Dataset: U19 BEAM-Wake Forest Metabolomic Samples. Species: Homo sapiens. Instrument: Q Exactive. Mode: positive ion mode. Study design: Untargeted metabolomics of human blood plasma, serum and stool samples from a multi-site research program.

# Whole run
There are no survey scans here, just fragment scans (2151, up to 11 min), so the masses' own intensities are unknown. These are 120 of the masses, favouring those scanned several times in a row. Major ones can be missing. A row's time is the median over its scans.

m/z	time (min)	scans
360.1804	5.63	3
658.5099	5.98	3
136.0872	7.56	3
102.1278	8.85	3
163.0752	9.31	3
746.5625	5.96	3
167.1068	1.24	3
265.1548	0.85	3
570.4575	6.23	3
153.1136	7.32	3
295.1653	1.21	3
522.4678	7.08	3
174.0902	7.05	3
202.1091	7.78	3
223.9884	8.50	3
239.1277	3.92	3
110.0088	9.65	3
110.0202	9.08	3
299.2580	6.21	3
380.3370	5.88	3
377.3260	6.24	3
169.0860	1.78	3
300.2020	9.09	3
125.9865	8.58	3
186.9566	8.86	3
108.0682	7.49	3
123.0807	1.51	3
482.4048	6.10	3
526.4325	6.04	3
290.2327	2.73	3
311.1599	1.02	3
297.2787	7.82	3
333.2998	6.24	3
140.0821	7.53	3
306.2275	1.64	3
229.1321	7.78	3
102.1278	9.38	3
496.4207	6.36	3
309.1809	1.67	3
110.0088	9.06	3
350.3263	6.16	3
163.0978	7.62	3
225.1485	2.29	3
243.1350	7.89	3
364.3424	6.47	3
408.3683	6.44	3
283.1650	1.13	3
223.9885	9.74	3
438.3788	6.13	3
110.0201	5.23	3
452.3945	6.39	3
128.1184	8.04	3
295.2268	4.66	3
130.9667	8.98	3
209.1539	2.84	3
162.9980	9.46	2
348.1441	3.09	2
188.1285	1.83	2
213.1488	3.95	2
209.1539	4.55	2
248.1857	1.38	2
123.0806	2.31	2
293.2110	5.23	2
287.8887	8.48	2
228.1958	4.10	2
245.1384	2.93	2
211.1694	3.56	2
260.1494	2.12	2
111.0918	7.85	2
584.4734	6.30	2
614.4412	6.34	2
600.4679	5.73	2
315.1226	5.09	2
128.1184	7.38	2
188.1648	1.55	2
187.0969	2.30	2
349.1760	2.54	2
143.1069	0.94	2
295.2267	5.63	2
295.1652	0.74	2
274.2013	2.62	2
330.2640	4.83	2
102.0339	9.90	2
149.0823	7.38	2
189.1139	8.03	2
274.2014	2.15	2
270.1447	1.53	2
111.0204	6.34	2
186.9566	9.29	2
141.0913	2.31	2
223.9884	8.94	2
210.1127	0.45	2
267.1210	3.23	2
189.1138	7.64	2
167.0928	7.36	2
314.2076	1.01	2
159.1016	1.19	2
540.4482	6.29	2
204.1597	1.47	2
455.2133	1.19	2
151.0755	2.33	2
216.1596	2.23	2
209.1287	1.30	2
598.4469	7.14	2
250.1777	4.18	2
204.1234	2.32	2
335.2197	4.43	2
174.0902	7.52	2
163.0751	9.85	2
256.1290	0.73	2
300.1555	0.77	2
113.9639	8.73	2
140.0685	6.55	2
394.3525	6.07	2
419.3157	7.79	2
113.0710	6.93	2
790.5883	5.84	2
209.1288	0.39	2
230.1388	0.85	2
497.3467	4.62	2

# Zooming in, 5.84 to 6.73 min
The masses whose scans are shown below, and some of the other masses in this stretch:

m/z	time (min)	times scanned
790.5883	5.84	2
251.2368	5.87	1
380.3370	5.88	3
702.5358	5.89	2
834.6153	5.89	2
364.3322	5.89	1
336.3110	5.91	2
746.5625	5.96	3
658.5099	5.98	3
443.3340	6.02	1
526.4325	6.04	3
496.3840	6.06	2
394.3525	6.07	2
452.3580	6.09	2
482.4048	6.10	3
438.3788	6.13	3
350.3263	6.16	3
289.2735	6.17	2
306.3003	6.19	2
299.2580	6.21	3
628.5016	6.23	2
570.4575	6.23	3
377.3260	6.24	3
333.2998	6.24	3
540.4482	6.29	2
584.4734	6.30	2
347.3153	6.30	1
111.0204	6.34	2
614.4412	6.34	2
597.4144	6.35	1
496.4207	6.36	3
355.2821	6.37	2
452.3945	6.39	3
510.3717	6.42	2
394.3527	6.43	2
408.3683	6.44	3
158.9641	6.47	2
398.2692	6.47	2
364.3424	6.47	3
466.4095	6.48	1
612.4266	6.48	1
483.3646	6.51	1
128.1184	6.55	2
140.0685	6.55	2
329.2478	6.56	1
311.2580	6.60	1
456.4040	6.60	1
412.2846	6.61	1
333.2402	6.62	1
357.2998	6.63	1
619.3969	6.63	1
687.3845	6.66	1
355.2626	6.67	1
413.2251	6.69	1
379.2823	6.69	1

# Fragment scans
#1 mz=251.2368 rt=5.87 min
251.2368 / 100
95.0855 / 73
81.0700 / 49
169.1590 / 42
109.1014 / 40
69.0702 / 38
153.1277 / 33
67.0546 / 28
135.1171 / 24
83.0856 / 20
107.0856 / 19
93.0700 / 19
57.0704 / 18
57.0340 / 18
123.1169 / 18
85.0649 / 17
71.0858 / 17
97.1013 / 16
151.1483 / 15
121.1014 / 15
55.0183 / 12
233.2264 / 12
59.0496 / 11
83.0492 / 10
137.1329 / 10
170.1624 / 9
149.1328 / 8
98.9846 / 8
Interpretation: The ion is C17H31O+.
Peak assignments: 55.0183: C3H3O+ (loss of C14H28); 57.0340: C3H5O+ (loss of C14H26); 57.0704: C4H9+ (loss of C13H22O); 59.0496: C3H7O+ (loss of C14H24); 67.0546: C5H7+ (loss of C12H24O); 69.0702: C5H9+ (loss of C12H22O); 71.0858: C5H11+ (loss of C12H20O); 81.0700: C6H9+ (loss of C11H22O); 83.0492: C5H7O+ (loss of C12H24); 83.0856: C6H11+ (loss of C11H20O); 85.0649: C5H9O+ (loss of C12H22); 93.0700: C7H9+ (loss of C10H22O); 95.0855: C7H11+ (loss of C10H20O); 97.1013: C7H13+ (loss of C10H18O); 107.0856: C8H11+ (loss of C9H20O); 109.1014: C8H13+ (loss of C9H18O); 121.1014: C9H13+ (loss of C8H18O); 123.1169: C9H15+ (loss of C8H16O); 135.1171: C10H15+ (loss of C7H16O); 137.1329: C10H17+ (loss of C7H14O); 149.1328: C11H17+ (loss of C6H14O); 151.1483: C11H19+ (loss of C6H12O); 153.1277: C10H17O+ (loss of C7H14); 169.1590: C11H21O+ (loss of C6H10); 233.2264: C17H29+ (loss of H2O); 251.2368: precursor

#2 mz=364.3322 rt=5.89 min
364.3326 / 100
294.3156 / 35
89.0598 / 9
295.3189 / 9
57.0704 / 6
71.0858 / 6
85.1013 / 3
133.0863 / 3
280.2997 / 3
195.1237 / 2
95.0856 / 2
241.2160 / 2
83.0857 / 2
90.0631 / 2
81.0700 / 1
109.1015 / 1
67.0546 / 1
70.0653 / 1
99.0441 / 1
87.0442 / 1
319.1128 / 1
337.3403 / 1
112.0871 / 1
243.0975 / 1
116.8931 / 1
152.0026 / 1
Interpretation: The ion is C22H42N3O+.
Peak assignments: 57.0704: C4H9+; 71.0858: C5H11+; 83.0857: C6H11+; 85.1013: C6H13+; 95.0856: C7H11+; 280.2997: C19H38N+ (loss of C3H4N2O); 294.3156: C20H40N+ (loss of C2H2N2O); 364.3326: precursor

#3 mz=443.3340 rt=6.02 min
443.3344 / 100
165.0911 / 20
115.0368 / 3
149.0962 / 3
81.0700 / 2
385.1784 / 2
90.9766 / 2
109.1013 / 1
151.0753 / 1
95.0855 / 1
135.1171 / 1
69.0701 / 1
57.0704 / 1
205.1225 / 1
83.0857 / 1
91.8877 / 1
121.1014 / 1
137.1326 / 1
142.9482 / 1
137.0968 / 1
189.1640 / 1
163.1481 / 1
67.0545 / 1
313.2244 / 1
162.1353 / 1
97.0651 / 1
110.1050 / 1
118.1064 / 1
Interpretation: Ion C23H48NaO6+, likely [M+Na]+ of C23H48O6; structure open. Class: Organooxygen compounds. Another ion of the same compound would help confirm this.
Peak assignments: 57.0704: C4H9+; 69.0701: C5H9+; 81.0700: C6H9+; 83.0857: C6H11+; 95.0855: C7H11+; 109.1013: C8H13+; 115.0368: C3H8NaO3+; 121.1014: C9H13+; 135.1171: C10H15+; 137.1326: C10H17+; 149.0962: C10H13O+; 151.0753: C9H11O2+; 165.0911: C10H13O2+; 443.3344: precursor

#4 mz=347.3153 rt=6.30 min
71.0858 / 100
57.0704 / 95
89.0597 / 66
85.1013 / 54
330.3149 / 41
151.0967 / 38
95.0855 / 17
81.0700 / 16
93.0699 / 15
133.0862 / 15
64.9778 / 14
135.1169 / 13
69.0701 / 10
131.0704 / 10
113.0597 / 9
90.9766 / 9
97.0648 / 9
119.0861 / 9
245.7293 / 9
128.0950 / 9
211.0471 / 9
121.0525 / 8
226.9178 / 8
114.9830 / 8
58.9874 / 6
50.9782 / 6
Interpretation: Ion C20H43O4+, likely [M+H]+ of C20H42O4; structure open.
Peak assignments: 57.0704: C4H9+; 69.0701: C5H9+; 71.0858: C5H11+; 81.0700: C6H9+; 85.1013: C6H13+; 93.0699: C7H9+; 95.0855: C7H11+; 97.0648: C6H9O+; 113.0597: C6H9O2+; 119.0861: C9H11+; 131.0704: C6H11O3+; 135.1169: C10H15+; 151.0967: C6H15O4+ (loss of C14H28)
Ranked candidates for C20H42O4 [M+H]+: 2-[2-(2-tetradecoxyethoxy)ethoxy]ethanol, CCCCCCCCCCCCCCOCCOCCOCCO (0.52); none of these (0.48)

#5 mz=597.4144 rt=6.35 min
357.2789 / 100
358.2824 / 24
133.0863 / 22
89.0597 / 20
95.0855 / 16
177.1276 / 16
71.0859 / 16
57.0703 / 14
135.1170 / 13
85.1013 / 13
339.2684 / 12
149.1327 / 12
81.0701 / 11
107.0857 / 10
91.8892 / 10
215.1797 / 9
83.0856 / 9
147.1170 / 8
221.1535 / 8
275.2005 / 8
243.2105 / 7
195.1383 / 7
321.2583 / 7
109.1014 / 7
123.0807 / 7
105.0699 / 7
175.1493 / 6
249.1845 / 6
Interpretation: Fragments with one fitting formula: 149.1327 C11H17+, 147.1170 C11H15+, 135.1170 C10H15+, 133.0863 C6H13O3+, 123.0807 C8H11O+, 109.1014 C8H13+, 107.0857 C8H11+, 105.0699 C8H9+, 95.0855 C7H11+, 89.0597 C4H9O2+, 85.1013 C6H13+, 83.0856 C6H11+, 81.0701 C6H9+, 71.0859 C5H11+, 57.0703 C4H9+. No confident formula. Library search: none.

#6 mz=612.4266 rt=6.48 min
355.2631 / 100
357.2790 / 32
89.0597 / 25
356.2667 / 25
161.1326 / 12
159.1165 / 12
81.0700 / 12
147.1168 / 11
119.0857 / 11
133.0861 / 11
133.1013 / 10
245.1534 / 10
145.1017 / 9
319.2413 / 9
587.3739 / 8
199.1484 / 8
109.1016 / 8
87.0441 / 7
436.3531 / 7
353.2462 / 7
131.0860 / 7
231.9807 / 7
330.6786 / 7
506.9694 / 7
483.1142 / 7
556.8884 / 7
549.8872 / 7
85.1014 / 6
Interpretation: Ion formula probably C37H58NO6+.
Peak assignments: 81.0700: C6H9+; 85.1014: C6H13+; 87.0441: C4H7O2+; 109.1016: C8H13+; 119.0857: C9H11+; 131.0860: C10H11+; 133.1013: C10H13+; 145.1017: C11H13+; 147.1168: C11H15+; 159.1165: C12H15+; 161.1326: C12H17+; 199.1484: C15H19+; 245.1534: C16H21O2+; 319.2413: C24H31+; 355.2631: C24H35O2+; 357.2790: C24H37O2+

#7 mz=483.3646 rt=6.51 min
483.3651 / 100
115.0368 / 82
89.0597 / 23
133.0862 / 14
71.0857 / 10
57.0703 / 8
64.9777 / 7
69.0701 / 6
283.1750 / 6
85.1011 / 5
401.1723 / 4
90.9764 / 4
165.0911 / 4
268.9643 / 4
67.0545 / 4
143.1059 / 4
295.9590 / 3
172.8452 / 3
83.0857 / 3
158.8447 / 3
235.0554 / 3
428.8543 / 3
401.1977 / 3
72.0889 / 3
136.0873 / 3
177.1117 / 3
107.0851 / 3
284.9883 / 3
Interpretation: Fragments with one fitting formula: 133.0862 C6H13O3+, 89.0597 C4H9O2+, 85.1011 C6H13+, 71.0857 C5H11+, 69.0701 C5H9+, 57.0703 C4H9+. No confident formula. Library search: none.

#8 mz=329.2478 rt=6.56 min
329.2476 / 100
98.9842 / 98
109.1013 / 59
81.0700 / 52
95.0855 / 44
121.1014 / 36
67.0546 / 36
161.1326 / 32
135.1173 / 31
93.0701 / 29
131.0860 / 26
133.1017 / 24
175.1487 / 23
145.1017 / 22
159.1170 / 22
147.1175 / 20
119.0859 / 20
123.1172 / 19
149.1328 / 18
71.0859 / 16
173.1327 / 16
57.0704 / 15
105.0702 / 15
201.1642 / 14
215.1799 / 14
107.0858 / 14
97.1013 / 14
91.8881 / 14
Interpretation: The ion is C22H33O2+.
Peak assignments: 57.0704: C4H9+; 67.0546: C5H7+; 71.0859: C5H11+; 81.0700: C6H9+; 93.0701: C7H9+; 95.0855: C7H11+; 97.1013: C7H13+; 105.0702: C8H9+; 107.0858: C8H11+; 109.1013: C8H13+; 119.0859: C9H11+; 121.1014: C9H13+; 123.1172: C9H15+; 131.0860: C10H11+ (loss of C12H22O2); 133.1017: C10H13+ (loss of C12H20O2); 135.1173: C10H15+ (loss of C12H18O2); 145.1017: C11H13+ (loss of C11H20O2); 147.1175: C11H15+ (loss of C11H18O2); 149.1328: C11H17+ (loss of C11H16O2); 159.1170: C12H15+ (loss of C10H18O2); 161.1326: C12H17+ (loss of C10H16O2); 173.1327: C13H17+ (loss of C9H16O2); 175.1487: C13H19+ (loss of C9H14O2); 201.1642: C15H21+ (loss of C7H12O2); 215.1799: C16H23+ (loss of C6H10O2); 329.2476: precursor

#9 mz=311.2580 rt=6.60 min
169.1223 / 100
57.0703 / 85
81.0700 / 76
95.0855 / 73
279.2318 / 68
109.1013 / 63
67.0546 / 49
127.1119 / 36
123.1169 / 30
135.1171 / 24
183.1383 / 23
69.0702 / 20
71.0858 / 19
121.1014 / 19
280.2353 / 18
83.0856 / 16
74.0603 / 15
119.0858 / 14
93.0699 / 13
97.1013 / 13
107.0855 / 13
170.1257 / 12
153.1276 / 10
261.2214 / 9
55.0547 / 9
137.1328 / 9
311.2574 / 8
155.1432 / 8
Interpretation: Probably FA 18:2;O methyl ester, C19H34O3, as [M+H]+.
Peak assignments: 55.0547: C4H7+; 57.0703: C4H9+; 67.0546: C5H7+; 69.0702: C5H9+; 71.0858: C5H11+; 81.0700: C6H9+; 83.0856: C6H11+; 93.0699: C7H9+; 95.0855: C7H11+; 97.1013: C7H13+; 107.0855: C8H11+; 109.1013: C8H13+; 119.0858: C9H11+; 121.1014: C9H13+ (loss of C10H22O3); 123.1169: C9H15+ (loss of C10H20O3); 127.1119: C8H15O+ (loss of C11H20O2); 135.1171: C10H15+ (loss of C9H20O3); 137.1328: C10H17+ (loss of C9H18O3); 153.1276: C10H17O+ (loss of C9H18O2); 155.1432: C10H19O+ (loss of C9H16O2); 169.1223: C10H17O2+ (loss of C9H18O); 183.1383: C11H19O2+ (loss of C8H16O); 261.2214: C18H29O+; 279.2318: C18H31O2+ (loss of CH4O); 311.2574: precursor

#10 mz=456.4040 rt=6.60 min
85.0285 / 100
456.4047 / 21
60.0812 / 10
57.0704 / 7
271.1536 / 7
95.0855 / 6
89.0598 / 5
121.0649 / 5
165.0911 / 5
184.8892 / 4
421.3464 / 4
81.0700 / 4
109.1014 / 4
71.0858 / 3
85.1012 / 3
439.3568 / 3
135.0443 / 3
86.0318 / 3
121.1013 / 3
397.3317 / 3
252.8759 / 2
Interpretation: CAR 20:0, C27H53NO4, [M+H]+; acylcarnitine by its class-specific fragments.
Peak assignments: 57.0704: C4H9+; 60.0812: C3H10N+; 85.0285: C4H5O2+; 95.0855: C7H11+; 121.0649: C8H9O+; 165.0911: C10H13O2+; 456.4047: precursor

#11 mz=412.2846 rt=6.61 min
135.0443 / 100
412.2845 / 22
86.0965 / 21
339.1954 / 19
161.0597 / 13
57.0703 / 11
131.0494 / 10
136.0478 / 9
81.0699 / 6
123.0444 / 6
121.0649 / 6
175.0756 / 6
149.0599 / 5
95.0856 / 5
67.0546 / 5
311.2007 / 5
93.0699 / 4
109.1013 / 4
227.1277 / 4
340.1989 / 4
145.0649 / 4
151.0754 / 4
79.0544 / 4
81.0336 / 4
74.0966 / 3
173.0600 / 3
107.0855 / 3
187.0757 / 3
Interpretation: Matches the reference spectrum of Brachystamide b. Formula C26H37NO3, ion [M+H]+, structure CC(C)CNC(=O)C=CC=CCCCCCCCCC=Cc1ccc2c(c1)OCO2. Branching and double-bond position are not determined by this spectrum.
Peak assignments: 57.0703: C4H9+; 67.0546: C5H7+; 74.0966: C4H12N+; 79.0544: C6H7+; 81.0336: C5H5O+; 81.0699: C6H9+; 86.0965: C5H12N+; 93.0699: C7H9+; 95.0856: C7H11+; 107.0855: C8H11+; 109.1013: C8H13+; 123.0444: C7H7O2+; 131.0494: C9H7O+; 135.0443: C8H7O2+; 145.0649: C10H9O+; 149.0599: C9H9O2+; 161.0597: C10H9O2+; 173.0600: C11H9O2+; 175.0756: C11H11O2+; 187.0757: C12H11O2+; 311.2007: C21H27O2+ (loss of C5H11NO); 339.1954: C22H27O3+ (loss of C4H11N); 412.2845: precursor

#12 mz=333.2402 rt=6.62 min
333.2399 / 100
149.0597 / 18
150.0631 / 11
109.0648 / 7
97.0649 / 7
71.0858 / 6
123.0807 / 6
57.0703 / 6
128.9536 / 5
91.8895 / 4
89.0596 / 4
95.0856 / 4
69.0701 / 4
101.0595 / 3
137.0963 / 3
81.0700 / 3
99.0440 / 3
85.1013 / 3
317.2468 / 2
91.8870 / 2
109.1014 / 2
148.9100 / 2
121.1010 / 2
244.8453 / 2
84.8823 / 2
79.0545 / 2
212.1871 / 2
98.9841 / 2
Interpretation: Appears at about the same time as scan 9, and the two masses fit one molecule, C19H34O3, as [M+H]+ there and [M+Na]+ here. So this ion is probably C19H34NaO3+.
Peak assignments: 57.0703: C4H9+; 69.0701: C5H9+; 71.0858: C5H11+; 79.0545: C6H7+; 81.0700: C6H9+; 85.1013: C6H13+; 95.0856: C7H11+; 97.0649: C6H9O+; 99.0440: C5H7O2+; 101.0595: C5H9O2+; 109.0648: C7H9O+; 109.1014: C8H13+; 121.1010: C9H13+; 123.0807: C8H11O+; 137.0963: C9H13O+ (loss of C10H21NaO2); 333.2399: precursor

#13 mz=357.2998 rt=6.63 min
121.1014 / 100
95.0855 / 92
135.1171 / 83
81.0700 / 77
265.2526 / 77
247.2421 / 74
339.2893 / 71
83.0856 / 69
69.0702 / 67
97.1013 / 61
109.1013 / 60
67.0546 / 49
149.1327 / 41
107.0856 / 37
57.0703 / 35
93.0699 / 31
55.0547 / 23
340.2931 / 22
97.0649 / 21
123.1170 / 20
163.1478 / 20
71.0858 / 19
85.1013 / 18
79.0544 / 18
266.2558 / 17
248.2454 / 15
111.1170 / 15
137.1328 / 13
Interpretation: Lipid MG 18:1 (C21H40O4, [M+H]+); chains and positions are not fixed.
Peak assignments: 55.0547: C4H7+; 57.0703: C4H9+; 67.0546: C5H7+; 69.0702: C5H9+; 71.0858: C5H11+; 79.0544: C6H7+; 81.0700: C6H9+; 83.0856: C6H11+; 85.1013: C6H13+; 93.0699: C7H9+; 95.0855: C7H11+; 97.0649: C6H9O+; 97.1013: C7H13+; 107.0856: C8H11+; 109.1013: C8H13+; 111.1170: C8H15+; 121.1014: C9H13+; 123.1170: C9H15+; 135.1171: C10H15+; 137.1328: C10H17+; 149.1327: C11H17+; 163.1478: C12H19+; 247.2421: C18H31+; 265.2526: C18H33O+ (loss of C3H8O3); 339.2893: C21H39O3+ (loss of H2O)

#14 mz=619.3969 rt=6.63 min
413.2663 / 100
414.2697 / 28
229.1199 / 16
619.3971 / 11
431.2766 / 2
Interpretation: Ion C37H56NaO6+, likely [M+Na]+ of C37H56O6; structure open.
Peak assignments: 229.1199: C13H18NaO2+; 413.2663: C24H38NaO4+; 619.3971: precursor
Ranked candidates for C37H56O6 [M+Na]+: CC(C)Cc1ccc(C(C)C(=O)OC2CCC3(C)C(C2)CC(O)C2C3CC(O)C3(C)C(C(C)CCC(=O)O)CCC23)cc1 (in silico) (0.12); none of these (0.88)

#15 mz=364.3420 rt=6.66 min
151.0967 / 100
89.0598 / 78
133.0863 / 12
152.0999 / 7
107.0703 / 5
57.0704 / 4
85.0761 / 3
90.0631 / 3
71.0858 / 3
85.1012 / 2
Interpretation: Tentatively 2-[2-(2-tetradecoxyethoxy)ethoxy]ethanol, CCCCCCCCCCCCCCOCCOCCOCCO or a related isomer (C20H42O4, [M+NH4]+). Class: Organooxygen compounds.
Peak assignments: 107.0703: C4H11O3+; 151.0967: C6H15O4+

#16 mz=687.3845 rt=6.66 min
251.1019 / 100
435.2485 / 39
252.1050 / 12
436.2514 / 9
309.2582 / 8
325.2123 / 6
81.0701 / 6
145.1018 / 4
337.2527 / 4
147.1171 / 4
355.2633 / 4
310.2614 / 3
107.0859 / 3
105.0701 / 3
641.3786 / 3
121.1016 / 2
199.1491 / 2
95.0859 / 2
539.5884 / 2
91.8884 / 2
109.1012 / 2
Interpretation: Ion formula probably C37H55N2O10+.

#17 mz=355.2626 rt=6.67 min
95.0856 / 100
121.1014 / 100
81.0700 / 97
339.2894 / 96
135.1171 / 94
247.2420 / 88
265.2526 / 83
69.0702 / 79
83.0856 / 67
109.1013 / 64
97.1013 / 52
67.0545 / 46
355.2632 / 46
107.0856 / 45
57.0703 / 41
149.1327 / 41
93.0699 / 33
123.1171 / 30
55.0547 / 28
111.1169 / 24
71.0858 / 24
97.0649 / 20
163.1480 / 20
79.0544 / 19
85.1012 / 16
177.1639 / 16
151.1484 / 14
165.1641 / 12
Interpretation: Ion formula probably C24H35O2+.
Peak assignments: 55.0547: C4H7+; 57.0703: C4H9+; 67.0545: C5H7+; 69.0702: C5H9+; 71.0858: C5H11+; 79.0544: C6H7+; 81.0700: C6H9+; 83.0856: C6H11+; 85.1012: C6H13+; 93.0699: C7H9+; 95.0856: C7H11+; 97.0649: C6H9O+; 97.1013: C7H13+; 107.0856: C8H11+; 109.1013: C8H13+; 111.1169: C8H15+; 121.1014: C9H13+; 123.1171: C9H15+; 135.1171: C10H15+; 149.1327: C11H17+; 151.1484: C11H19+; 163.1480: C12H19+ (loss of C12H16O2); 165.1641: C12H21+ (loss of C12H14O2); 177.1639: C13H21+ (loss of C11H14O2); 247.2420: C18H31+ (loss of C6H4O2); 355.2632: precursor

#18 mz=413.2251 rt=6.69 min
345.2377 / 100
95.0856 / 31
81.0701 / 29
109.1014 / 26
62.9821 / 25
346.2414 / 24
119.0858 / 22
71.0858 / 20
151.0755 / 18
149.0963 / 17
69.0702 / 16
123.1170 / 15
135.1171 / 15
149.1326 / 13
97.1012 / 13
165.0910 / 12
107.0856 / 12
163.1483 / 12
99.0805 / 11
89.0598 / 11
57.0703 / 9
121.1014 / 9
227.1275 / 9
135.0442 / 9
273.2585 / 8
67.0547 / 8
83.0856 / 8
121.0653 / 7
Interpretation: Fragments with one fitting formula: 163.1483 C12H19+, 149.1326 C11H17+, 149.0963 C10H13O+, 135.1171 C10H15+, 123.1170 C9H15+, 121.1014 C9H13+, 121.0653 C8H9O+, 119.0858 C9H11+, 109.1014 C8H13+, 107.0856 C8H11+, 99.0805 C6H11O+, 97.1012 C7H13+, 95.0856 C7H11+, 89.0598 C4H9O2+, 83.0856 C6H11+, 81.0701 C6H9+, 71.0858 C5H11+, 69.0702 C5H9+, 67.0547 C5H7+, 57.0703 C4H9+. No confident formula. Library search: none.

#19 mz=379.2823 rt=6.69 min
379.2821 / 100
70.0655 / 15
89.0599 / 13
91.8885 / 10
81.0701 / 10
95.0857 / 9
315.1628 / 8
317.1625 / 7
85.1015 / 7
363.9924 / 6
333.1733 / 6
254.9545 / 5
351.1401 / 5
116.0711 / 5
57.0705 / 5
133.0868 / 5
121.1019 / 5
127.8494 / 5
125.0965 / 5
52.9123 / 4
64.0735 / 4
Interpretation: Elutes with scan 13, and the two masses fit one molecule, C21H40O4, as [M+H]+ there and [M+Na]+ here. Going by this scan only: Fragments with one fitting formula: 125.0965 C8H13O+, 116.0711 C5H10NO2+, 95.0857 C7H11+, 89.0599 C4H9O2+, 85.1015 C6H13+, 81.0701 C6H9+, 70.0655 C4H8N+, 57.0705 C4H9+. No confident formula. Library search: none.

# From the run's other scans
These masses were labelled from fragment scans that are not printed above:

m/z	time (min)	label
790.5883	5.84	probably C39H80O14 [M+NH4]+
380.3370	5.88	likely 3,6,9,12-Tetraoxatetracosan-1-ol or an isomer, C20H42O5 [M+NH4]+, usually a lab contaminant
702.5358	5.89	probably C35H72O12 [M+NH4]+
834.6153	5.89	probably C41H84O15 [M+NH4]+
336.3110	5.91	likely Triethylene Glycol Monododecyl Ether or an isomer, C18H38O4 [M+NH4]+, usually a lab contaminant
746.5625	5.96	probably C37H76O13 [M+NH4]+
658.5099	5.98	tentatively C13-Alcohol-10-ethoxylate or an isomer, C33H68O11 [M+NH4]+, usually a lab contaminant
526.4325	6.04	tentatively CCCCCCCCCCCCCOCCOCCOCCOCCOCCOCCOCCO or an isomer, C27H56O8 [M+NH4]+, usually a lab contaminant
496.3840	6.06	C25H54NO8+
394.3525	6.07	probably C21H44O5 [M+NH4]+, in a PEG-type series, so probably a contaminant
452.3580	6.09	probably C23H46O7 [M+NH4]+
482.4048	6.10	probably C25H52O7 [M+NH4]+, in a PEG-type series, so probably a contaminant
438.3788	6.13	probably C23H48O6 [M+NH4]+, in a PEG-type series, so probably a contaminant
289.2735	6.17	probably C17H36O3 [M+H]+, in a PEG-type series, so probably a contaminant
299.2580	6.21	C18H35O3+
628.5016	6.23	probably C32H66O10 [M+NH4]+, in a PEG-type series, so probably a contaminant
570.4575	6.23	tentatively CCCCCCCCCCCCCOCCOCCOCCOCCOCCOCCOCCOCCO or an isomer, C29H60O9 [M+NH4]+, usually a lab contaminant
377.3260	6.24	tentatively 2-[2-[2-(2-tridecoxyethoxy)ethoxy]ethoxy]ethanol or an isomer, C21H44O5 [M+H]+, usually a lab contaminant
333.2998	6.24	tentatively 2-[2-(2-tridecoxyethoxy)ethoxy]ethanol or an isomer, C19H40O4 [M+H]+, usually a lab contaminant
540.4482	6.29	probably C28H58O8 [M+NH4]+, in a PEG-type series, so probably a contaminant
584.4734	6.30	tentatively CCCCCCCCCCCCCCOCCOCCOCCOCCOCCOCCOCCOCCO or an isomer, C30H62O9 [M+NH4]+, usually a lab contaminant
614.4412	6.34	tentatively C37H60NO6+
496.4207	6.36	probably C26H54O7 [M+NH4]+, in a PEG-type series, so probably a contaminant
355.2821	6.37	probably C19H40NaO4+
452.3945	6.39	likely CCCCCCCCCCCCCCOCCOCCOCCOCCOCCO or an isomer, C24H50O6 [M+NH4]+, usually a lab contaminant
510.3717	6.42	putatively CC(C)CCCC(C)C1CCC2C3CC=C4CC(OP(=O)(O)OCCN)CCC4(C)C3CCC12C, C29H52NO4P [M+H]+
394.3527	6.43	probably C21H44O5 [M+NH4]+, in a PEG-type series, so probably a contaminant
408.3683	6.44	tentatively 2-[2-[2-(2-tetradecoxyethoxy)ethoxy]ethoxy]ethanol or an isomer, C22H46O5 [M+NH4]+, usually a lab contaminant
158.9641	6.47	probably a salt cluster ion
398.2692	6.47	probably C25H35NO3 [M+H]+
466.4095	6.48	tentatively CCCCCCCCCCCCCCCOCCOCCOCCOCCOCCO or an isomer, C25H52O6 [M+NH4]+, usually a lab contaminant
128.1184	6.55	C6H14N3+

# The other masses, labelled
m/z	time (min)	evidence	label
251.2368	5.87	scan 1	C17H31O+
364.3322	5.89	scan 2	C22H42N3O+
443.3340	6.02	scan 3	probably C23H48O6 [M+Na]+
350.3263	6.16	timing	probably [M+NH4]+ of the molecule that gives 333.2998 (tentatively 2-[2-(2-tridecoxyethoxy)ethoxy]ethanol or an isomer), usually a lab contaminant
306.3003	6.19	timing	probably [M+NH4]+ of the molecule that gives 289.2735 (C17H36O3), in a PEG-type series, so probably a contaminant
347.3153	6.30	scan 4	probably C20H42O4 [M+H]+
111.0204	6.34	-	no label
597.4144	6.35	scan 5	no label
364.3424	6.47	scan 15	tentatively 2-[2-(2-tetradecoxyethoxy)ethoxy]ethanol or an isomer, C20H42O4 [M+NH4]+, usually a lab contaminant
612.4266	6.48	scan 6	tentatively C37H58NO6+
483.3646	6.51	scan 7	no label
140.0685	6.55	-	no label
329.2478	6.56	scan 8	C22H33O2+
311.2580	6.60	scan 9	likely FA 18:2;O methyl ester, C19H34O3 [M+H]+
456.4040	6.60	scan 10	CAR 20:0, C27H53NO4 [M+H]+
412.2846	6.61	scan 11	putatively Brachystamide b or an isomer, C26H37NO3 [M+H]+
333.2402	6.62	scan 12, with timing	probably [M+Na]+ of the molecule that gives 311.2580 (likely FA 18:2;O methyl ester)
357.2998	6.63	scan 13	MG 18:1, C21H40O4 [M+H]+
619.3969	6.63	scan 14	probably C37H56O6 [M+Na]+
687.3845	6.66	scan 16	tentatively C37H55N2O10+
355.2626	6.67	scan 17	tentatively C24H35O2+
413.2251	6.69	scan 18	no label
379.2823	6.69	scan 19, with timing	probably [M+Na]+ of the molecule that gives 357.2998 (MG 18:1)

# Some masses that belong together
- At 6.17 min, 2 masses probably come from one molecule, C17H36O3, in a PEG-type series, so probably a contaminant: 289.2735 [M+H]+ and 306.3003 [M+NH4]+.
- At 6.24 min, 2 masses probably come from one molecule, tentatively 2-[2-(2-tridecoxyethoxy)ethoxy]ethanol or an isomer (C19H40O4), usually a lab contaminant: 333.2998 [M+H]+ and 350.3263 [M+NH4]+.
- At 6.60 min, 2 masses probably come from one molecule, likely FA 18:2;O methyl ester (C19H34O3): 311.2580 [M+H]+ and 333.2402 [M+Na]+.
- At 6.63 min, 2 masses probably come from one molecule, MG 18:1 (C21H40O4): 357.2998 [M+H]+ and 379.2823 [M+Na]+.